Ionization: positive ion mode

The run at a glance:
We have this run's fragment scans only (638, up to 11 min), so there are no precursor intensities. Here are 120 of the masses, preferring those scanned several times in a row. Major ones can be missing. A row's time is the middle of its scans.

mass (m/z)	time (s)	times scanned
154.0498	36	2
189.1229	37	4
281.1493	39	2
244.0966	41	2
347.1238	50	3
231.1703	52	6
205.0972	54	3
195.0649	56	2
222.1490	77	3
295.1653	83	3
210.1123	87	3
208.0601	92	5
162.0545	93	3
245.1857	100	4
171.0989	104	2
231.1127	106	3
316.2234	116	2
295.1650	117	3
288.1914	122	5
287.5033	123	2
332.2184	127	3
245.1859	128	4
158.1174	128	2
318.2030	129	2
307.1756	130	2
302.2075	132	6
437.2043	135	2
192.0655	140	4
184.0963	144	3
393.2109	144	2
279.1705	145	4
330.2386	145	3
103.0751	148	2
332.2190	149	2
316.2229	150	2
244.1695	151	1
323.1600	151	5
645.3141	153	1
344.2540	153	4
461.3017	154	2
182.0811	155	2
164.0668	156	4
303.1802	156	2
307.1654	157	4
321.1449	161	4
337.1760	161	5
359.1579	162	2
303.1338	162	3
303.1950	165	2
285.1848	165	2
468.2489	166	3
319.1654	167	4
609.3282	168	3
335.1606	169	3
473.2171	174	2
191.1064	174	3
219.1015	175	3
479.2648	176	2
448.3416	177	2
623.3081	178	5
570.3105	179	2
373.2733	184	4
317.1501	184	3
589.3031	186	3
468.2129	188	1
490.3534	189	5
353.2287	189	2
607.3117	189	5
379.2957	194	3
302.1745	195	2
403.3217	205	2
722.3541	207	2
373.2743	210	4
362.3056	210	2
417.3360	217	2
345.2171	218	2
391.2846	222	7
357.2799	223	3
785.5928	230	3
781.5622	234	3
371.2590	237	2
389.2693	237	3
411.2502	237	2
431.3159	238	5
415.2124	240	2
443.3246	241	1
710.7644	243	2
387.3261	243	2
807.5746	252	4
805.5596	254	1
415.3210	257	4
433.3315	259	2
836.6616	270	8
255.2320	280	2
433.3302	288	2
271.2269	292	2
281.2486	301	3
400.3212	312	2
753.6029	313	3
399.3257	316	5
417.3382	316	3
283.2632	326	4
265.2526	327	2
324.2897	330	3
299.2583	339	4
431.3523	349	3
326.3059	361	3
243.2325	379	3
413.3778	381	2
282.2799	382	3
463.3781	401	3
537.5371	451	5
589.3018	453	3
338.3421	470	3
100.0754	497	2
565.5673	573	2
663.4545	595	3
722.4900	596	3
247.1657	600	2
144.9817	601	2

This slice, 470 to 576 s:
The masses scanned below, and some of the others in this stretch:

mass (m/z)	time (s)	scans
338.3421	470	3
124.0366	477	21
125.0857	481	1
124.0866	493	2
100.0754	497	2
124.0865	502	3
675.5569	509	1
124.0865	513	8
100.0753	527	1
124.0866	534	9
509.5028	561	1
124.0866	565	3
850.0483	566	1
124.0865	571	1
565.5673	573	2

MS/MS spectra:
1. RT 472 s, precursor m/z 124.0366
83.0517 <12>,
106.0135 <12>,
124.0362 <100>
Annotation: Ion formula probably C4H7NNaO2+. A better scan would help confirm this.

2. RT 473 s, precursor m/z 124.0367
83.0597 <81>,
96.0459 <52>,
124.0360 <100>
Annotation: Ion formula probably C4H7NNaO2+. A better scan would help confirm this.

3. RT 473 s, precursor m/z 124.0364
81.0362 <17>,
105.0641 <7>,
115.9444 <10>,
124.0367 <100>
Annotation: Ion formula probably C4H7NNaO2+. A better scan would help confirm this.

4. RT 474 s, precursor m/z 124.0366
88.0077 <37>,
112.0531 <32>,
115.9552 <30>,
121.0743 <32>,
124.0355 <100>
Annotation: Ion formula probably C4H7NNaO2+. A better scan would help confirm this.

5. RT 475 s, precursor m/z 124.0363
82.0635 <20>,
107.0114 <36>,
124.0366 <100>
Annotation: Ion formula probably C4H7NNaO2+. A better scan would help confirm this.

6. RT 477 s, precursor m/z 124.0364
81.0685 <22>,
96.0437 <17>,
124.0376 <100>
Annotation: Ion formula probably C4H7NNaO2+. A better scan would help confirm this.

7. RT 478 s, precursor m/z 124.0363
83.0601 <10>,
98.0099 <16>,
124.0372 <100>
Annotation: Ion formula probably C4H7NNaO2+. A better scan would help confirm this.

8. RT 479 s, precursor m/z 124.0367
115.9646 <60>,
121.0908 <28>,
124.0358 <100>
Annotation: Ion formula probably C4H7NNaO2+. A better scan would help confirm this.

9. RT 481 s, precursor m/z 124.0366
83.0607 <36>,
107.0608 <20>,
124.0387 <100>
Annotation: Ion formula probably C4H7NNaO2+. A better scan would help confirm this.

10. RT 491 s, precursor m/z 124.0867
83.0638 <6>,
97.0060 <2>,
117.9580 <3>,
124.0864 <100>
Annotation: Ion formula probably C6H10N3+.

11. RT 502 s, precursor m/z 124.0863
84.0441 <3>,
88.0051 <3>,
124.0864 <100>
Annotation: Ion formula C6H10N3+; adduct and structure open. A better scan would help confirm this.

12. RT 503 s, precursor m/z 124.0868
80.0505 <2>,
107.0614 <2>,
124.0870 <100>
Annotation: Ion formula C6H10N3+; adduct and structure open. A better scan would help confirm this.

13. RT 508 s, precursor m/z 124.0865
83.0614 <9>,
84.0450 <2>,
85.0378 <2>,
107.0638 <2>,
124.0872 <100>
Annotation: Ion formula C6H10N3+; adduct and structure open. A better scan would help confirm this.

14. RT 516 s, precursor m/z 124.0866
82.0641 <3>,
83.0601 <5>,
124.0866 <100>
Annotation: Ion formula C6H10N3+; adduct and structure open. A better scan would help confirm this. Confidence 0.98.
Peak formulas, by exact mass:
- 124.0866 = C6H10N3+ (precursor)
- 83.0601 = C4H7N2+ loss of C2H3N
- 82.0641 = C5H8N+ loss of CH2N2

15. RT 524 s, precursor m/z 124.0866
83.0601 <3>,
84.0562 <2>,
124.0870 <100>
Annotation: Ion formula C6H10N3+; adduct and structure open. A better scan would help confirm this. Confidence 0.97.
Peak formulas, by exact mass:
- 124.0870 = C6H10N3+ (precursor)
- 84.0562 = C3H6N3+ loss of C3H4
- 83.0601 = C4H7N2+ loss of C2H3N

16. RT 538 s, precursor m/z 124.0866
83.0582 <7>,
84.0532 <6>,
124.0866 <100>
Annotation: Ion formula C6H10N3+; adduct and structure open. A better scan would help confirm this.

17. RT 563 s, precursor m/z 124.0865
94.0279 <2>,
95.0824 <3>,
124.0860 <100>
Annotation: Ion formula probably C6H10N3+. A better scan would help confirm this.

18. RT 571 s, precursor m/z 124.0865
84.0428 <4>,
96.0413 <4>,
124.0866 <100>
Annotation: Ion formula C6H10N3+; adduct and structure open. A better scan would help confirm this.

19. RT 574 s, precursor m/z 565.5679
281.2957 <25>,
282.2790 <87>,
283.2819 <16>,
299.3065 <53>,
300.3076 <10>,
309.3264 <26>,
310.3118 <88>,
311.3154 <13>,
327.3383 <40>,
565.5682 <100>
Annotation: Ion formula probably C36H73N2O2+. This spectrum alone may not be enough to confirm it. Confidence 0.80.
Peak formulas, by exact mass:
- 565.5682 = C36H73N2O2+ (precursor)
- 309.3264 = C20H41N2+
- 299.3065 = C18H39N2O+
- 282.2790 = C18H36NO+
- 281.2957 = C18H37N2+
Structure candidates for C36H72N2O2 [M+H]+, most likely first:
- N-[2-(hexadecanoylamino)ethyl]octadecanamide, CCCCCCCCCCCCCCCCCC(=O)NCCNC(=O)CCCCCCCCCCCCCCC, p=11%
- CCCCCCCCCCCCCCCC(=O)NCCN(CC)C(=O)CCCCCCCCCCCCCCC (in silico), p=5%
- not listed, p=84%

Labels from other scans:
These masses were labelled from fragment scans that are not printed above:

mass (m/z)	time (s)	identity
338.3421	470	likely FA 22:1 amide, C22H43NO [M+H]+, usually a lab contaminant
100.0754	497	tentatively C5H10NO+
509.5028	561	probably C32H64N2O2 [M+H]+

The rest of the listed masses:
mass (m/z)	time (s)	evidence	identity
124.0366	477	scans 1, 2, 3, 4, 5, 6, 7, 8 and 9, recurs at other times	tentatively C4H7NNaO2+ (perhaps background, or a peak's tail)
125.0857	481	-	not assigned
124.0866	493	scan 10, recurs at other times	tentatively C6H10N3+ (perhaps background, or a peak's tail)
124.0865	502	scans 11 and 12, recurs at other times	probably C6H10N3+ (perhaps background, or a peak's tail)
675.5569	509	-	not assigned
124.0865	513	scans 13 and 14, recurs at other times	probably C6H10N3+ (perhaps background, or a peak's tail)
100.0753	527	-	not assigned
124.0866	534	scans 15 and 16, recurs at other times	probably C6H10N3+ (perhaps background, or a peak's tail)
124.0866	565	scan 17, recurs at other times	tentatively C6H10N3+ (perhaps background, or a peak's tail)
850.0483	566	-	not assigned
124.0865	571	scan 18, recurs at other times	probably C6H10N3+ (perhaps background, or a peak's tail)
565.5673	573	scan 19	tentatively C36H73N2O2+